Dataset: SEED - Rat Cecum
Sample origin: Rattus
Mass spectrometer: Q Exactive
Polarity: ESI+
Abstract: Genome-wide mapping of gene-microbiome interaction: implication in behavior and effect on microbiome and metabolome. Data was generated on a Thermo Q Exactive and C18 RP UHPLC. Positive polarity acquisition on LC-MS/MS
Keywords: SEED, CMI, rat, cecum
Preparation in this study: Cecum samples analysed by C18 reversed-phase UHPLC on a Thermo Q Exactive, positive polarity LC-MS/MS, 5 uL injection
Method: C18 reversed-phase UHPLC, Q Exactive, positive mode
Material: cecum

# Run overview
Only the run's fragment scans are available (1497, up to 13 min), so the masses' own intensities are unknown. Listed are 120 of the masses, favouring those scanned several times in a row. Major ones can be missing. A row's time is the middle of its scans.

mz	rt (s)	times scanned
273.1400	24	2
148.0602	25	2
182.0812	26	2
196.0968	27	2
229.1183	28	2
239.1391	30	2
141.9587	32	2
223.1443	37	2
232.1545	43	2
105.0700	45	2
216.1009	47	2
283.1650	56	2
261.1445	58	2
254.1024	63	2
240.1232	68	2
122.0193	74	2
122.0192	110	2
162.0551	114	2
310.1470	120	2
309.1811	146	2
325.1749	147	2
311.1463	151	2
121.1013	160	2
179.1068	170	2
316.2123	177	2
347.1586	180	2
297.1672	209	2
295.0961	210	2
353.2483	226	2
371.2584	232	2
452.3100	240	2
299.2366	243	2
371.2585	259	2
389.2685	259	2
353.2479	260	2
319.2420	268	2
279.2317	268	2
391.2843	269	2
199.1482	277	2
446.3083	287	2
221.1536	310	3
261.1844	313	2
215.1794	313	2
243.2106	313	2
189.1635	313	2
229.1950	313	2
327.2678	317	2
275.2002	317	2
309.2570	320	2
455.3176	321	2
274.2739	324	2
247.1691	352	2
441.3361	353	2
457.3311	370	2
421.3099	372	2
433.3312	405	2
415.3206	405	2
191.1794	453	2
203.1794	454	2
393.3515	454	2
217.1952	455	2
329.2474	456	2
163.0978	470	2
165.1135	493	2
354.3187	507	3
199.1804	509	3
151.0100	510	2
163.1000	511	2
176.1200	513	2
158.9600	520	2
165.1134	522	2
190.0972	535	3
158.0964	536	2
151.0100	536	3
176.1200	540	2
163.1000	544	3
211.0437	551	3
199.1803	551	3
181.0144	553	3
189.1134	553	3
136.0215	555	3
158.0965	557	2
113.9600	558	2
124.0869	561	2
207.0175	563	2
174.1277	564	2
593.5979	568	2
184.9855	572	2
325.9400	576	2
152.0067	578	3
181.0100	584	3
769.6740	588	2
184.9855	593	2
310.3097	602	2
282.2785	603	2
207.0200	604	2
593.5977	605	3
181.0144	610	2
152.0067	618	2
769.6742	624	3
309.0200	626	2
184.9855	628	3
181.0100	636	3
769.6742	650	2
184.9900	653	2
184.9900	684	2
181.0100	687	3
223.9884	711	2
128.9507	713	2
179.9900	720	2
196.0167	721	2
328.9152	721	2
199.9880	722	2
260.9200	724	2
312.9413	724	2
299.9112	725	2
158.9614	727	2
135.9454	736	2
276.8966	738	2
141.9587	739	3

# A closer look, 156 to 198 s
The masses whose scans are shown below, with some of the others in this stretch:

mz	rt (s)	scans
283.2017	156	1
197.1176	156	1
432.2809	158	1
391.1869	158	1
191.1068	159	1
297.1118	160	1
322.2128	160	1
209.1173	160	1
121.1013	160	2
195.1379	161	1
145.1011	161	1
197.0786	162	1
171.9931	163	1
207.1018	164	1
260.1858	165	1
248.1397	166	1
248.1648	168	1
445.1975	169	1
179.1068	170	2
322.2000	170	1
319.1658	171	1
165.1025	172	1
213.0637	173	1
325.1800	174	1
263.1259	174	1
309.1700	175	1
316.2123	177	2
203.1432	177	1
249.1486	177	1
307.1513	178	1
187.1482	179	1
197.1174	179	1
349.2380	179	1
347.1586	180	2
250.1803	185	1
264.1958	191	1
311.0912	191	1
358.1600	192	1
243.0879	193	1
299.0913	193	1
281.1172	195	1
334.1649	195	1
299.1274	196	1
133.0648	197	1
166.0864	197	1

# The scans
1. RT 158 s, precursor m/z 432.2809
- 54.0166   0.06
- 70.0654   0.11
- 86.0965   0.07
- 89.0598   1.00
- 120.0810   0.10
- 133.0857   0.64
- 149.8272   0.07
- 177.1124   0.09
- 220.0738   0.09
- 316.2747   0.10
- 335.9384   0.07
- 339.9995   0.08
Likely Nonaethylene glycol, OCCOCCOCCOCCOCCOCCOCCOCCOCCO (C18H38O10, [M+NH4]+). (p = 0.83). Class: Organooxygen compounds.
Chance of each structure for C18H38O10 [M+NH4]+: Nonaethylene glycol, OCCOCCOCCOCCOCCOCCOCCOCCOCCO: 83%; other: 17%
Fragment ions: m/z 89.0598 C4H9O2+ (piece *CCOCCO); m/z 133.0857 C6H13O3+ (piece *CCOCCOCCO); m/z 177.1124 C8H17O4+ (piece *CCOCCOCCOCCO)

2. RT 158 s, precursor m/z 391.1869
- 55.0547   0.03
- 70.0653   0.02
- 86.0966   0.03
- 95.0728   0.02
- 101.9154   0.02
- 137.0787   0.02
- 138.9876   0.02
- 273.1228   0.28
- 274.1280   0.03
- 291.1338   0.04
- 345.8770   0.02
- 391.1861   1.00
By mass alone: 86.0966 C5H12N+, 70.0653 C4H8N+, 55.0547 C4H7+. Tentative formulas, best first: C20H27N2O6+ 0.32. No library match.

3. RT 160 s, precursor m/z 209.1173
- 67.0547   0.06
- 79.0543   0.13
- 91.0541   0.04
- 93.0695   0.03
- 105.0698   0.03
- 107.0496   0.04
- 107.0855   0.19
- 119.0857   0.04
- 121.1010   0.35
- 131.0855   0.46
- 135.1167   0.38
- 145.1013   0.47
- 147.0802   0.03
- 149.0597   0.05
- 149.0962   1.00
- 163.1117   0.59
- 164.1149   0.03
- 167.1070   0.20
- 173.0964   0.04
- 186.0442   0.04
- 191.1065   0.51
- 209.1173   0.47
[M+H-H2O]+ of C12H18O4; a weak lead is 12-hydroxyjasmonic acid, O=C(O)CC1CCC(=O)C1CC=CCCO or something close to it. (p = 0.63).
Chance of each structure for C12H18O4 [M+H-H2O]+: 12-hydroxyjasmonic acid, O=C(O)CC1CCC(=O)C1CC=CCCO: 22%; 4'-hydroxyjasmonic acid, CC(O)C=CCC1C(=O)CCC1CC(=O)O: 6%; other: 72%
Fragment ions: m/z 67.0547 C5H7+; m/z 79.0543 C6H7+; m/z 91.0541 C7H7+; m/z 107.0855 C8H11+; m/z 121.1010 C9H13+ loss of C3H4O3; m/z 131.0855 C10H11+ loss of C2H6O3; m/z 135.1167 C10H15+ loss of C2H2O3; m/z 145.1013 C11H13+ loss of CH2O2 + H2O; m/z 149.0597 C9H9O2+ loss of C3H8O; m/z 149.0962 C10H13O+ loss of C2H4O2; m/z 163.1117 C11H15O+ loss of CH2O2; m/z 167.1070 C10H15O2+ loss of C2H2O; m/z 173.0964 C12H13O+ loss of 2 H2O; m/z 191.1065 C12H15O2+ loss of H2O; m/z 209.1173 C12H17O3+ (precursor)

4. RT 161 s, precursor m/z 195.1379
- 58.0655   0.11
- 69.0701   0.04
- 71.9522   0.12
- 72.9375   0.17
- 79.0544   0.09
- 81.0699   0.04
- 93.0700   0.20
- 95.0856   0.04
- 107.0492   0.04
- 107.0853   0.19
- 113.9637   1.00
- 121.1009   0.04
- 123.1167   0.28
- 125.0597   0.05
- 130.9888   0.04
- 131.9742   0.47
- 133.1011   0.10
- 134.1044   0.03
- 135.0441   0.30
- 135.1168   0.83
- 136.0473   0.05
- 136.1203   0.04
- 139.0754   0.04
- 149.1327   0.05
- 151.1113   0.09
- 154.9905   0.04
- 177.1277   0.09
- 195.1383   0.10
Ion C12H19O2+, likely [M+H]+ of C12H18O2; structure open.

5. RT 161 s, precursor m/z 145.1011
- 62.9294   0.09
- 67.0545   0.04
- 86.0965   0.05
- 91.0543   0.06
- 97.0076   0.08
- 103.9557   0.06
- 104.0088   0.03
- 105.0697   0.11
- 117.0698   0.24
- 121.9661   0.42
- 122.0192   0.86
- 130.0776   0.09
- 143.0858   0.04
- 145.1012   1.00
Ion formula C11H13+; adduct and structure open. A better scan would help confirm this.

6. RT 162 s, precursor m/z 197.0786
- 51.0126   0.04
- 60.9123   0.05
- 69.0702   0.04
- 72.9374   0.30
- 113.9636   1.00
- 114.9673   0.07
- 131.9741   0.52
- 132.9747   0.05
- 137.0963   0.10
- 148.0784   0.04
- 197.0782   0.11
Likely inorganic or metal-containing ion. (p = 0.80)

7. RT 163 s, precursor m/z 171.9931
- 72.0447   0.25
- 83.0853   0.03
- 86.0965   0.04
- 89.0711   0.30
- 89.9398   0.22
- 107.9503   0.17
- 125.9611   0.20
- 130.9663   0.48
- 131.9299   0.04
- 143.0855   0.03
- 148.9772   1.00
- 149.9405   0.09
Likely inorganic or metal-containing ion. (p = 0.80)

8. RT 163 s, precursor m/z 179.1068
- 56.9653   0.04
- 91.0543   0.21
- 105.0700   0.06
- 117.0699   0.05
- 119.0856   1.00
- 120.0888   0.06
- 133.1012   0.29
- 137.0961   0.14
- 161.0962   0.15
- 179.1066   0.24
Ion C11H15O2+, likely [M+H]+ of C11H14O2; structure open. (p = 0.79).
Fragment ions: m/z 91.0543 C7H7+ loss of C4H8O2; m/z 105.0700 C8H9+ loss of C3H6O2; m/z 117.0699 C9H9+ loss of C2H6O2; m/z 119.0856 C9H11+ loss of C2H4O2; m/z 133.1012 C10H13+ loss of CH2O2; m/z 137.0961 C9H13O+ loss of C2H2O; m/z 161.0962 C11H13O+ loss of H2O; m/z 179.1066 C11H15O2+ (precursor)

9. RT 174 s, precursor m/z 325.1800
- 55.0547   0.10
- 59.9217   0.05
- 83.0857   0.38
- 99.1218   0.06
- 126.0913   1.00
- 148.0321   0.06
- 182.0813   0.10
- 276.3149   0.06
By mass alone: 126.0913 C7H12NO+, 83.0857 C6H11+, 55.0547 C4H7+. No confident formula. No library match.

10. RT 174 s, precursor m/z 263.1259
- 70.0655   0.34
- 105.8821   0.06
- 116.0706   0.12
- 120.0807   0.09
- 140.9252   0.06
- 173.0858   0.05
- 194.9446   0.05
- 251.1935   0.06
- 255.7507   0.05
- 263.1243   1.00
By mass alone: 120.0807 C8H10N+, 116.0706 C5H10NO2+, 70.0655 C4H8N+. No confident formula. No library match.

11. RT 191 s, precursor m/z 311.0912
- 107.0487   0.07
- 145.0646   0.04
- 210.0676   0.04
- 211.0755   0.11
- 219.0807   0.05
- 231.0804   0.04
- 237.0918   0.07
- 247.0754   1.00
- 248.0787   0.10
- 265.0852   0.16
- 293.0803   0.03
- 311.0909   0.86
Ion C18H15O5+, likely [M+H]+ of C18H14O5; structure open. (p = 0.97).
Fragment ions: m/z 107.0487 C7H7O+; m/z 145.0646 C10H9O+; m/z 211.0755 C14H11O2+; m/z 219.0807 C16H11O+ loss of C2H4O4; m/z 237.0918 C16H13O2+ loss of C2H2O3; m/z 247.0754 C17H11O2+ loss of CH2O2 + H2O; m/z 265.0852 C17H13O3+ loss of CH2O2; m/z 311.0909 C18H15O5+ (precursor)

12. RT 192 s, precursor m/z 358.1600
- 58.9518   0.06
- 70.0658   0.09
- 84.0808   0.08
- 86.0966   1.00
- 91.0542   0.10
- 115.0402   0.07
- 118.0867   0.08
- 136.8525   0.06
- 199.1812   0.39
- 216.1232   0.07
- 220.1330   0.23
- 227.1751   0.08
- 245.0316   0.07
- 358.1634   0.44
By mass alone: 118.0867 C5H12NO2+, 91.0542 C7H7+, 86.0966 C5H12N+, 84.0808 C5H10N+. Tentative formulas, best first: C15H24N3O7+ 0.09. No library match.

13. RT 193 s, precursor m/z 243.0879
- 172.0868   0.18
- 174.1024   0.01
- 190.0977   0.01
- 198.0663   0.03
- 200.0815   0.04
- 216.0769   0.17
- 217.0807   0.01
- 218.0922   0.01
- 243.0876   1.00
Neutral formula C12H10N4O2 ([M+H]+); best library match lumichrome, SMILES Cc1cc2nc3nc(O)nc(O)c3nc2cc1C.
Fragment ions: m/z 172.0868 C10H10N3+ loss of C2HNO2; m/z 198.0663 C11H8N3O+ loss of CH3NO; m/z 200.0815 C11H10N3O+ loss of HNCO; m/z 216.0769 C11H10N3O2+ loss of HCN; m/z 243.0876 C12H11N4O2+ (precursor)

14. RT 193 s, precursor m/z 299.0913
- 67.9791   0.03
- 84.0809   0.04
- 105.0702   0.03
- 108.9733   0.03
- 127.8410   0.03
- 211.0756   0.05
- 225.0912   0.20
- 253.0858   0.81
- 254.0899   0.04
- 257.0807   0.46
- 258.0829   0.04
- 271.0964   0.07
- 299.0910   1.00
Ion formula C17H15O5+; adduct and structure open. (p = 1.00).
Fragment ions: m/z 105.0702 C8H9+; m/z 211.0756 C14H11O2+ loss of C3H4O3; m/z 225.0912 C15H13O2+ loss of C2H2O3; m/z 253.0858 C16H13O3+ loss of CH2O2; m/z 257.0807 C15H13O4+ loss of C2H2O; m/z 271.0964 C16H15O4+ loss of CO; m/z 299.0910 C17H15O5+ (precursor)

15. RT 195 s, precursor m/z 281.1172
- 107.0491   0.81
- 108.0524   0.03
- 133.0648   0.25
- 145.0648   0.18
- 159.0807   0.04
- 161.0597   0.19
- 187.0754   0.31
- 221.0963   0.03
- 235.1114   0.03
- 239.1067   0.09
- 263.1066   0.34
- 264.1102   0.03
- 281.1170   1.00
Ion formula C18H17O3+; adduct and structure open. (p = 1.00).
Fragment ions: m/z 107.0491 C7H7O+; m/z 133.0648 C9H9O+; m/z 145.0648 C10H9O+; m/z 159.0807 C11H11O+; m/z 161.0597 C10H9O2+; m/z 187.0754 C12H11O2+ loss of C6H6O; m/z 239.1067 C16H15O2+ loss of C2H2O; m/z 263.1066 C18H15O2+ loss of H2O; m/z 281.1170 C18H17O3+ (precursor)

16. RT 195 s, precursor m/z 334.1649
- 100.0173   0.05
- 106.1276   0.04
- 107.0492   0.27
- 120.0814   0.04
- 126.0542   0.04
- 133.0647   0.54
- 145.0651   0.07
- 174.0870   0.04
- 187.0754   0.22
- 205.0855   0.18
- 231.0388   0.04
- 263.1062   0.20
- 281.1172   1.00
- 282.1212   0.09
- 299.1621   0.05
Ion C18H24NO5+, likely [M+NH4]+ of C18H20O5; structure open. (p = 0.96).
Fragment ions: m/z 107.0492 C7H7O+; m/z 133.0647 C9H9O+; m/z 145.0651 C10H9O+; m/z 187.0754 C12H11O2+; m/z 205.0855 C12H13O3+; m/z 263.1062 C18H15O2+; m/z 281.1172 C18H17O3+ loss of 2 H2O + NH3

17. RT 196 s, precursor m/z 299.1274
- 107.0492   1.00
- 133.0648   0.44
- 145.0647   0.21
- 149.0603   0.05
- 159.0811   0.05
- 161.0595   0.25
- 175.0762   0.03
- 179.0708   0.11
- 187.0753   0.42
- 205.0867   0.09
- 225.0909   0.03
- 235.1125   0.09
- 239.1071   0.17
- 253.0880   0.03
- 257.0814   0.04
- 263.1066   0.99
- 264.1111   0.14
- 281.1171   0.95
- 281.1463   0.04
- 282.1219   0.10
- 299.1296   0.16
Putatively Enterolactone (C18H18O4, [M+H]+): O=C1OCC(Cc2cccc(O)c2)C1Cc1cccc(O)c1. (Lignans, neolignans and related compounds / Furanoid lignans).
Fragment ions: m/z 107.0492 C7H7O+ (piece *Cc1cccc(O)c1); m/z 133.0648 C9H9O+; m/z 145.0647 C10H9O+; m/z 149.0603 C9H9O2+; m/z 159.0811 C11H11O+; m/z 161.0595 C10H9O2+; m/z 179.0708 C10H11O3+; m/z 187.0753 C12H11O2+; m/z 205.0867 C12H13O3+ loss of C6H6O; m/z 235.1125 C17H15O+ loss of CH2O2 + H2O; m/z 239.1071 C16H15O2+ loss of C2H4O2; m/z 263.1066 C18H15O2+ loss of 2 H2O; m/z 281.1171 C18H17O3+ loss of H2O; m/z 299.1296 C18H19O4+ (precursor)

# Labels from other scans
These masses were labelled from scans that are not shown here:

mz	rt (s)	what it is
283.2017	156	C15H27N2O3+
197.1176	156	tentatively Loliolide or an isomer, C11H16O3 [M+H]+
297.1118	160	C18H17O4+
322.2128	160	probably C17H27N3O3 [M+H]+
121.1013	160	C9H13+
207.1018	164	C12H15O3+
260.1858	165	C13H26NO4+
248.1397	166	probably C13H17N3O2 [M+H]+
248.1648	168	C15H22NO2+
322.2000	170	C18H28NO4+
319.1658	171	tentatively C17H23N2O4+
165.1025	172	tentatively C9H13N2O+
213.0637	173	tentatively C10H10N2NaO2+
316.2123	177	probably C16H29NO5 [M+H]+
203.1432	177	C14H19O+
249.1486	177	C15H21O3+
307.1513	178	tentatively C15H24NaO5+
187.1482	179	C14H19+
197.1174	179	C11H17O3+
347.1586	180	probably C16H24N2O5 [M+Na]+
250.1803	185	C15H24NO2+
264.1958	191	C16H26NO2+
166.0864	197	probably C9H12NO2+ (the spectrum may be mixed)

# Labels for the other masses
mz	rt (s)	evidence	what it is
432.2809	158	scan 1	likely Nonaethylene glycol, C18H38O10 [M+NH4]+, usually a lab contaminant
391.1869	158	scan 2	no label
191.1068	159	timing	probably [M+H-2H2O]+ of the molecule that gives 209.1173 (tentatively 12-hydroxyjasmonic acid or an isomer)
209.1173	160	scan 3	tentatively 12-hydroxyjasmonic acid or an isomer, C12H18O4 [M+H-H2O]+
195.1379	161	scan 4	probably C12H18O2 [M+H]+
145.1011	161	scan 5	probably C11H13+
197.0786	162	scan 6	probably an inorganic or metal-containing ion
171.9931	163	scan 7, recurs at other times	probably an inorganic or metal-containing ion (perhaps background, or a peak's tail)
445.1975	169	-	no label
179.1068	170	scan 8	probably C11H14O2 [M+H]+
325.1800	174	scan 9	no label
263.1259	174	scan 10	no label
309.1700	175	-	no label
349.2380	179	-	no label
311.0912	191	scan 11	probably C18H14O5 [M+H]+
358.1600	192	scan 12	no label
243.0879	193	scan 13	putatively lumichrome, C12H10N4O2 [M+H]+
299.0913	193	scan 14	C17H15O5+
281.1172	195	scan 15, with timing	probably [M+H-H2O]+ of the molecule that gives 299.1274 (putatively Enterolactone)
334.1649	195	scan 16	probably C18H20O5 [M+NH4]+
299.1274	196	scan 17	putatively Enterolactone, C18H18O4 [M+H]+
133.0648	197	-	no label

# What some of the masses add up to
- At 160 s, 2 masses probably come from one molecule, tentatively 12-hydroxyjasmonic acid or an isomer (C12H18O4): 209.1173 [M+H-H2O]+ and 191.1068 [M+H-2H2O]+.
- At 196 s, 2 masses probably come from one molecule, putatively Enterolactone (C18H18O4): 299.1274 [M+H]+ and 281.1172 [M+H-H2O]+.